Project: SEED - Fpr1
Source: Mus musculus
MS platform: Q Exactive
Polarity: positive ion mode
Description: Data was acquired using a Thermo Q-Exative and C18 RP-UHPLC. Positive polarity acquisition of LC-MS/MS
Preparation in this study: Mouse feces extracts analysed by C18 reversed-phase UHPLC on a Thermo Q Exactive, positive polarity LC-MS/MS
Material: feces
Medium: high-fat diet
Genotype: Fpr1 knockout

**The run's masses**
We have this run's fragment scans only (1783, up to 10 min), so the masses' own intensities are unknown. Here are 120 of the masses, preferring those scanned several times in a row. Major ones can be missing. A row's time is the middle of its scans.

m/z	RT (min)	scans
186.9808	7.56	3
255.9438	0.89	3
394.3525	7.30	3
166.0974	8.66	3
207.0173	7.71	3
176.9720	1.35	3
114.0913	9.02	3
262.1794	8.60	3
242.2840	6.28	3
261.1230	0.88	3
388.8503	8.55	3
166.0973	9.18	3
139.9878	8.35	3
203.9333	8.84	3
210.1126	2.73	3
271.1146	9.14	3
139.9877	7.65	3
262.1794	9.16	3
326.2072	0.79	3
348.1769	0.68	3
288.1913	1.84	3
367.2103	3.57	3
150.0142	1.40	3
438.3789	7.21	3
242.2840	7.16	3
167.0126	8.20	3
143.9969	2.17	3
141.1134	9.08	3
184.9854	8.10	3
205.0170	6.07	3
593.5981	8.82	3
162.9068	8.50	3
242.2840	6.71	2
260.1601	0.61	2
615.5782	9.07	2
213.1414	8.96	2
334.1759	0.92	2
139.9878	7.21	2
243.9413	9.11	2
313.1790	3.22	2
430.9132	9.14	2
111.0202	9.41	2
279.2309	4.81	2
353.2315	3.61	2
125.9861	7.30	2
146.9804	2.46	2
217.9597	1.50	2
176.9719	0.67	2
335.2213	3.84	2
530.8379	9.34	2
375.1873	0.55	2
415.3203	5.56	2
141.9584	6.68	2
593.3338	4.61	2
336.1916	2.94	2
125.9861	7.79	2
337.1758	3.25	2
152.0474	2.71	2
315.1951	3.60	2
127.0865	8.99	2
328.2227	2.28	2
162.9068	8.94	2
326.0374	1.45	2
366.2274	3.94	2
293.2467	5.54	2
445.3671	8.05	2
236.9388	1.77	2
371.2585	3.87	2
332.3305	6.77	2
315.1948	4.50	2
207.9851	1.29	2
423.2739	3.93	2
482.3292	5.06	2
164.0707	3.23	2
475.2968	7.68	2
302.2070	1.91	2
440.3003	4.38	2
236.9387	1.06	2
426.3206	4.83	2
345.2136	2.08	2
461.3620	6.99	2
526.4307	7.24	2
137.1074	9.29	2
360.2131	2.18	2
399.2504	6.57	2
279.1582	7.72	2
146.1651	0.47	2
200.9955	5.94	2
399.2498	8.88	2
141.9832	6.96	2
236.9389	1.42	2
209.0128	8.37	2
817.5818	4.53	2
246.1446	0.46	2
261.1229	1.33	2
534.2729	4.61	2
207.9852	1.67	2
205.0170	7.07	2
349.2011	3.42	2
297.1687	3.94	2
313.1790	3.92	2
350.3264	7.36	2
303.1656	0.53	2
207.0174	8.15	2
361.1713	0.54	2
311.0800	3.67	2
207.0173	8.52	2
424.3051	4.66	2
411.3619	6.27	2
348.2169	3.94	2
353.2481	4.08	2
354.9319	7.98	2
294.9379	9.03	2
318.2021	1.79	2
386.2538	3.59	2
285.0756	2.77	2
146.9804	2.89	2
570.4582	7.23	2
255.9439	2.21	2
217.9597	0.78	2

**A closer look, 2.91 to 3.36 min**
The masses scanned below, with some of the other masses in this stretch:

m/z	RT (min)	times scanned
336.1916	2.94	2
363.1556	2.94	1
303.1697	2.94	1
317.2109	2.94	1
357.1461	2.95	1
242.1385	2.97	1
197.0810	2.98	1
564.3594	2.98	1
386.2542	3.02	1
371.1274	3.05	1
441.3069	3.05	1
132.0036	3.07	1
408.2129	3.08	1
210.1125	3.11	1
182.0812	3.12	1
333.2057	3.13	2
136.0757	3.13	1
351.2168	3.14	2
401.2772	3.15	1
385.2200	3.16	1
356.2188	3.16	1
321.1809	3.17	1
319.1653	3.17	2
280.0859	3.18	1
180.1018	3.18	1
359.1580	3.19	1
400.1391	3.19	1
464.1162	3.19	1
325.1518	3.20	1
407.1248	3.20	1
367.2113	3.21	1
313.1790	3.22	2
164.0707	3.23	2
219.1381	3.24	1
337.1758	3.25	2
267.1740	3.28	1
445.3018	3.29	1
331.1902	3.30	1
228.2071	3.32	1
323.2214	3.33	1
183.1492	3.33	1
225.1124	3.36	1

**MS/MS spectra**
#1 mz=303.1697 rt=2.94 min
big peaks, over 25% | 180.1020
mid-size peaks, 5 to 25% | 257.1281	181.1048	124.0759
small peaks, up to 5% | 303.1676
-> Ion formula probably C17H23N2O3+.
Annotated peaks: 124.0759 = C7H10NO+ (loss of C10H13NO2) | 180.1020 = C10H14NO2+ (loss of C7H9NO) | 257.1281 = C15H17N2O2+ (loss of C2H6O) | 303.1676 = precursor

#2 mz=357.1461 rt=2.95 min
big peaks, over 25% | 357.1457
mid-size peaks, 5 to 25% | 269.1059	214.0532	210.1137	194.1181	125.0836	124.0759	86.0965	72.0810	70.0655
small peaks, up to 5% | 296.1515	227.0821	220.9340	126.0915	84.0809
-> Ion formula probably C20H17N6O+. This scan alone may not settle the call.

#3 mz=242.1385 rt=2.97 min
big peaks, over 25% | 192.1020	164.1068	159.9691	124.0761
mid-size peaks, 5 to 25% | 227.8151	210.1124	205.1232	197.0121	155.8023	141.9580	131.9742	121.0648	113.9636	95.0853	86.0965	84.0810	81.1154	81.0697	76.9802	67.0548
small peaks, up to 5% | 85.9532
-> C12H20NO4+; most likely C12H19NO4 as [M+H]+. No structure assigned.
Annotated peaks: 67.0548 = C5H7+ (loss of C7H13NO4) | 81.0697 = C6H9+ (loss of C6H11NO4) | 84.0810 = C5H10N+ (loss of C7H10O4) | 86.0965 = C5H12N+ (loss of C7H8O4) | 95.0853 = C7H11+ (loss of C5H9NO4) | 121.0648 = C8H9O+ (loss of C4H11NO3) | 124.0761 = C7H10NO+ (loss of C5H10O3) | 164.1068 = C10H14NO+ (loss of C2H6O3) | 192.1020 = C11H14NO2+ | 210.1124 = C11H16NO3+ (loss of CH4O)

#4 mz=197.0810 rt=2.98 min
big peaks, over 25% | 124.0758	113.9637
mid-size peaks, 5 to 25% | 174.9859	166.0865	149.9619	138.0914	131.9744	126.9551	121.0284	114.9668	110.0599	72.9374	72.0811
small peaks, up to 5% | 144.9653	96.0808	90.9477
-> Ion formula probably C10H13O4+. The call may need more than this one scan. Some main peaks are unassigned, so the spectrum may be mixed.

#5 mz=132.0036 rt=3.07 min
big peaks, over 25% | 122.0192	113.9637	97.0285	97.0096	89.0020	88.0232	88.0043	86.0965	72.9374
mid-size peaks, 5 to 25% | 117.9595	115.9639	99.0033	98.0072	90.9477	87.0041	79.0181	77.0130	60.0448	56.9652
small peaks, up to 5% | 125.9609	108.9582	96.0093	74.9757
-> Not annotated.

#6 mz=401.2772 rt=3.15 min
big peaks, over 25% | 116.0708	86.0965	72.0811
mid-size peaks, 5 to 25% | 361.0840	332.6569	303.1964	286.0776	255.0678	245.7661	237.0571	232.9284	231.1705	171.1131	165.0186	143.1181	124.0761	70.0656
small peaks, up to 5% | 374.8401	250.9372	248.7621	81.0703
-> C19H37N4O5+; most likely C19H36N4O5 as [M+H]+. No structure assigned. This scan alone may not settle the call.
Annotated peaks: 70.0656 = C4H8N+ | 72.0811 = C4H10N+ | 86.0965 = C5H12N+ | 116.0708 = C5H10NO2+ | 124.0761 = C7H10NO+ | 143.1181 = C7H15N2O+ | 165.0186 = C8H5O4+ | 171.1131 = C8H15N2O2+ | 231.1705 = C11H23N2O3+ (loss of C8H14N2O2)

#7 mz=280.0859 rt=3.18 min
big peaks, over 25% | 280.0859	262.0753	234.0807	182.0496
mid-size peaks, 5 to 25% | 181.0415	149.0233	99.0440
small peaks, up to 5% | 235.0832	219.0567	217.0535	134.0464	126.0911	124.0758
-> C11H14N5O2S+; most likely C11H13N5O2S as [M+H]+. No structure assigned. Likely class: Imidazopyrimidines.
Annotated peaks: 99.0440 = C5H7O2+ (loss of C6H7N5S) | 126.0911 = C7H12NO+ (loss of C4H2N4OS) | 134.0464 = C5H4N5+ (loss of C6H10O2S) | 181.0415 = C6H7N5S+• | 182.0496 = C6H8N5S+ (loss of C5H6O2) | 217.0535 = C10H9N4S+ (loss of CH5NO2) | 234.0807 = C10H12N5S+ (loss of CH2O2) | 262.0753 = C11H12N5OS+ (loss of H2O) | 280.0859 = precursor
Possible structures for C11H13N5O2S [M+H]+ (probability): 22% CSc1nc(NCC=C(C)C(=O)O)c2[nH]cnc2n1 (in silico) | 78% something else

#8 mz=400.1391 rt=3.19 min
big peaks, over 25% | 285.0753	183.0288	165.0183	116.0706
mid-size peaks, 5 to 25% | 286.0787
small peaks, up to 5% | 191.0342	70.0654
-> Composition C21H22NO7+; not identified further. Likely class: Flavonoids.
Annotated peaks: 70.0654 = C4H8N+ | 116.0706 = C5H10NO2+ | 165.0183 = C8H5O4+ | 183.0288 = C8H7O5+ | 191.0342 = C10H7O4+ | 285.0753 = C16H13O5+ (loss of C5H9NO2)

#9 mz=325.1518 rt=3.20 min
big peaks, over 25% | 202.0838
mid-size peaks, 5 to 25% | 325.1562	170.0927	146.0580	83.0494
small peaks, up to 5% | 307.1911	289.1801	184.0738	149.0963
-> Composition C17H22N2NaO3+; not identified further. This ion alone may not settle the call.
Annotated peaks: 83.0494 = C5H7O+ | 146.0580 = C7H9NNaO+ (loss of C10H13NO2) | 202.0838 = C10H13NNaO2+ (loss of C7H9NO)

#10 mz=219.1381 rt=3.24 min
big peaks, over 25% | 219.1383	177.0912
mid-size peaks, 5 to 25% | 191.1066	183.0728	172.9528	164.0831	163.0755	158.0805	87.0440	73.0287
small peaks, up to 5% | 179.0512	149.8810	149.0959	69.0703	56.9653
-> Composition C14H19O2+; not identified further.
Annotated peaks: 73.0287 = C3H5O2+ (loss of C11H14) | 87.0440 = C4H7O2+ (loss of C10H12) | 149.0959 = C10H13O+ (loss of C4H6O) | 163.0755 = C10H11O2+ (loss of C4H8) | 164.0831 = C10H12O2+• | 177.0912 = C11H13O2+ (loss of C3H6) | 191.1066 = C12H15O2+ (loss of C2H4) | 219.1383 = precursor
Possible structures for C14H18O2 [M+H]+ (probability): 23% 2,2,7,7-tetramethyl-3,6-dihydrofuro[3,2-g][1]benzofuran, CC1(C)Cc2ccc3c(c2O1)OC(C)(C)C3 | 17% 2,2-dimethyl-7-(2-methylprop-2-enoxy)-3H-1-benzofuran, C=C(C)COc1cccc2c1OC(C)(C)C2 | 60% something else

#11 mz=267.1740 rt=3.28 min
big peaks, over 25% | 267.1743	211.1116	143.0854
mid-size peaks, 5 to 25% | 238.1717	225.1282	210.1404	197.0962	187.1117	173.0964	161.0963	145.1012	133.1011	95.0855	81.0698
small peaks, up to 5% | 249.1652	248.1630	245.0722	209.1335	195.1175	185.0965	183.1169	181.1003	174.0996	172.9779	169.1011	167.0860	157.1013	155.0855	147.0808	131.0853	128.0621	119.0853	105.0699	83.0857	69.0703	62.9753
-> Composition C19H23O+; not identified further.
Annotated peaks: 69.0703 = C5H9+ (loss of C14H14O) | 81.0698 = C6H9+ (loss of C13H14O) | 83.0857 = C6H11+ (loss of C13H12O) | 95.0855 = C7H11+ (loss of C12H12O) | 105.0699 = C8H9+ (loss of C11H14O) | 119.0853 = C9H11+ (loss of C10H12O) | 131.0853 = C10H11+ (loss of C9H12O) | 133.1011 = C10H13+ (loss of C9H10O) | 143.0854 = C11H11+ (loss of C8H12O) | 145.1012 = C11H13+ (loss of C8H10O) | 147.0808 = C10H11O+ (loss of C9H12) | 155.0855 = C12H11+ (loss of C7H12O) | 157.1013 = C12H13+ (loss of C7H10O) | 161.0963 = C11H13O+ (loss of C8H10) | 167.0860 = C13H11+ (loss of C6H12O) | 169.1011 = C13H13+ (loss of C6H10O) | 173.0964 = C12H13O+ (loss of C7H10) | 181.1003 = C14H13+ (loss of C5H10O) | 183.1169 = C14H15+ (loss of C5H8O) | 185.0965 = C13H13O+ (loss of C6H10) | 187.1117 = C13H15O+ (loss of C6H8) | 195.1175 = C15H15+ (loss of C4H8O) | 197.0962 = C14H13O+ (loss of C5H10) | 209.1335 = C16H17+ (loss of C3H6O) | 210.1404 = C16H18+• | 211.1116 = C15H15O+ (loss of C4H8) | 225.1282 = C16H17O+ (loss of C3H6) | 238.1717 = C18H22+• | 267.1743 = precursor

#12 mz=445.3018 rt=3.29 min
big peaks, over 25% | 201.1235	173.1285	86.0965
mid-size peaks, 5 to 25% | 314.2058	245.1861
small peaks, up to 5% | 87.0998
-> C21H41N4O6+; most likely C21H40N4O6 as [M+H]+. No structure assigned.
Annotated peaks: 86.0965 = C5H12N+ | 173.1285 = C8H17N2O2+ | 201.1235 = C9H17N2O3+ | 245.1861 = C12H25N2O3+ | 314.2058 = C15H28N3O4+ (loss of C6H13NO2)

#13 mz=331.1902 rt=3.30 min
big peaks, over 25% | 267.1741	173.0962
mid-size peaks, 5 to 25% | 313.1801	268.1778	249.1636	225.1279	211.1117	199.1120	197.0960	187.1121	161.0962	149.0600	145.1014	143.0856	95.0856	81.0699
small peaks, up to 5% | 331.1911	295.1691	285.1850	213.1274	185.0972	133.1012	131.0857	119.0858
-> Composition C20H27O4+; not identified further.
Annotated peaks: 81.0699 = C6H9+ | 95.0856 = C7H11+ | 131.0857 = C10H11+ | 133.1012 = C10H13+ (loss of C10H14O4) | 143.0856 = C11H11+ (loss of C9H16O4) | 145.1014 = C11H13+ (loss of C9H14O4) | 149.0600 = C9H9O2+ (loss of C11H18O2) | 161.0962 = C11H13O+ (loss of C9H14O3) | 173.0962 = C12H13O+ (loss of C8H14O3) | 187.1121 = C13H15O+ (loss of C7H12O3) | 197.0960 = C14H13O+ (loss of C6H14O3) | 199.1120 = C14H15O+ (loss of C6H12O3) | 211.1117 = C15H15O+ (loss of C5H12O3) | 225.1279 = C16H17O+ (loss of C4H10O3) | 249.1636 = C19H21+ | 267.1741 = C19H23O+ (loss of CH2O2 + H2O) | 313.1801 = C20H25O3+ (loss of H2O) | 331.1911 = precursor

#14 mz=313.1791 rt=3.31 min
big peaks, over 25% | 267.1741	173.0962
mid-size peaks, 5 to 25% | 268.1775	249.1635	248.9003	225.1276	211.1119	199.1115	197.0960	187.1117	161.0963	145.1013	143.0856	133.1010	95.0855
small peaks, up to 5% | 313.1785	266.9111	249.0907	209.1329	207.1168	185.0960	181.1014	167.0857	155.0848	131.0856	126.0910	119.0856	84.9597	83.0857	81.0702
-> Composition C20H25O3+; not identified further.
Annotated peaks: 81.0702 = C6H9+ | 95.0855 = C7H11+ | 133.1010 = C10H13+ (loss of C10H12O3) | 143.0856 = C11H11+ (loss of C9H14O3) | 145.1013 = C11H13+ (loss of C9H12O3) | 155.0848 = C12H11+ (loss of C8H14O3) | 161.0963 = C11H13O+ (loss of C9H12O2) | 173.0962 = C12H13O+ (loss of C8H12O2) | 187.1117 = C13H15O+ (loss of C7H10O2) | 197.0960 = C14H13O+ (loss of C6H12O2) | 199.1115 = C14H15O+ (loss of C6H10O2) | 209.1329 = C16H17+ (loss of C4H8O3) | 211.1119 = C15H15O+ (loss of C5H10O2) | 225.1276 = C16H17O+ (loss of C4H8O2) | 249.1635 = C19H21+ (loss of CH2O2 + H2O) | 267.1741 = C19H23O+ (loss of CH2O2) | 313.1785 = precursor

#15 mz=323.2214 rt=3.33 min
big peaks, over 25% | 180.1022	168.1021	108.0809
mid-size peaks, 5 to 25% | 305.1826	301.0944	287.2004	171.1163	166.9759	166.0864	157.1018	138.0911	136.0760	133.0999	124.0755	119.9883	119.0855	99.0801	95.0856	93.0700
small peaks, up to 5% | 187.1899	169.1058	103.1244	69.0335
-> Composition C19H31O4+; not identified further. This scan alone may not settle the call. Some main peaks are unassigned, so the spectrum may be mixed.

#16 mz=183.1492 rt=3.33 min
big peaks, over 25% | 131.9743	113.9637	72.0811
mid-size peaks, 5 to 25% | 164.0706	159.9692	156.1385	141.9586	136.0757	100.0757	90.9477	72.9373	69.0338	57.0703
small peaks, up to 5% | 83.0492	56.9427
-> C10H19N2O+; most likely C10H18N2O as [M+H]+. No structure assigned. Some main peaks are unassigned, so the spectrum may be mixed.

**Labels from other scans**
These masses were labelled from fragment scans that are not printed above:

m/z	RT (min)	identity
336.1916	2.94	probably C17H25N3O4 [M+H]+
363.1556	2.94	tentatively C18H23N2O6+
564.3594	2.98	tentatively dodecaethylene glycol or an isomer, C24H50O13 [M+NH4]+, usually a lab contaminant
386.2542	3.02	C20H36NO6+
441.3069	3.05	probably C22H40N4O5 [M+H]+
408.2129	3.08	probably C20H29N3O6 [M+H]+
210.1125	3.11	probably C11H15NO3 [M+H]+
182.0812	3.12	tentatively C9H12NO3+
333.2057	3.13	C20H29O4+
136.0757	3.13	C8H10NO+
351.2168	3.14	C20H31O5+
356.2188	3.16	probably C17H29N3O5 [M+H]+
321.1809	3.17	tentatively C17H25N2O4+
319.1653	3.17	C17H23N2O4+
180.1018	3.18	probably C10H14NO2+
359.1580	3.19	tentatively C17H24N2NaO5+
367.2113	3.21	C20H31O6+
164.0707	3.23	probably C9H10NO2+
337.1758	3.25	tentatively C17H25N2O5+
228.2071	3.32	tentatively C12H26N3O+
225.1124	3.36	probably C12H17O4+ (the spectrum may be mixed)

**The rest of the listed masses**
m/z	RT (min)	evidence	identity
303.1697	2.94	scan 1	tentatively C17H23N2O3+
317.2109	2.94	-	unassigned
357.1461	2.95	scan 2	tentatively C20H17N6O+
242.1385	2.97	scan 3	probably C12H19NO4 [M+H]+
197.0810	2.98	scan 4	tentatively C10H13O4+ (the spectrum may be mixed)
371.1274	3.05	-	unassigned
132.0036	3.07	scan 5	unassigned
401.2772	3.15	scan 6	probably C19H36N4O5 [M+H]+
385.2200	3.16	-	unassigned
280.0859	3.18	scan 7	probably C11H13N5O2S [M+H]+
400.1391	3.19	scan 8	C21H22NO7+
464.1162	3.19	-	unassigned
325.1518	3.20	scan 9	probably C17H22N2NaO3+
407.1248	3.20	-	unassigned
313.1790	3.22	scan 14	C20H25O3+
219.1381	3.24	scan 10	C14H19O2+
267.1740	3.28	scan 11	C19H23O+
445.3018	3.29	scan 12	probably C21H40N4O6 [M+H]+
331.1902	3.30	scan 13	C20H27O4+
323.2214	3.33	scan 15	probably C19H31O4+ (the spectrum may be mixed)
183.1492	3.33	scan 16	probably C10H18N2O [M+H]+ (the spectrum may be mixed)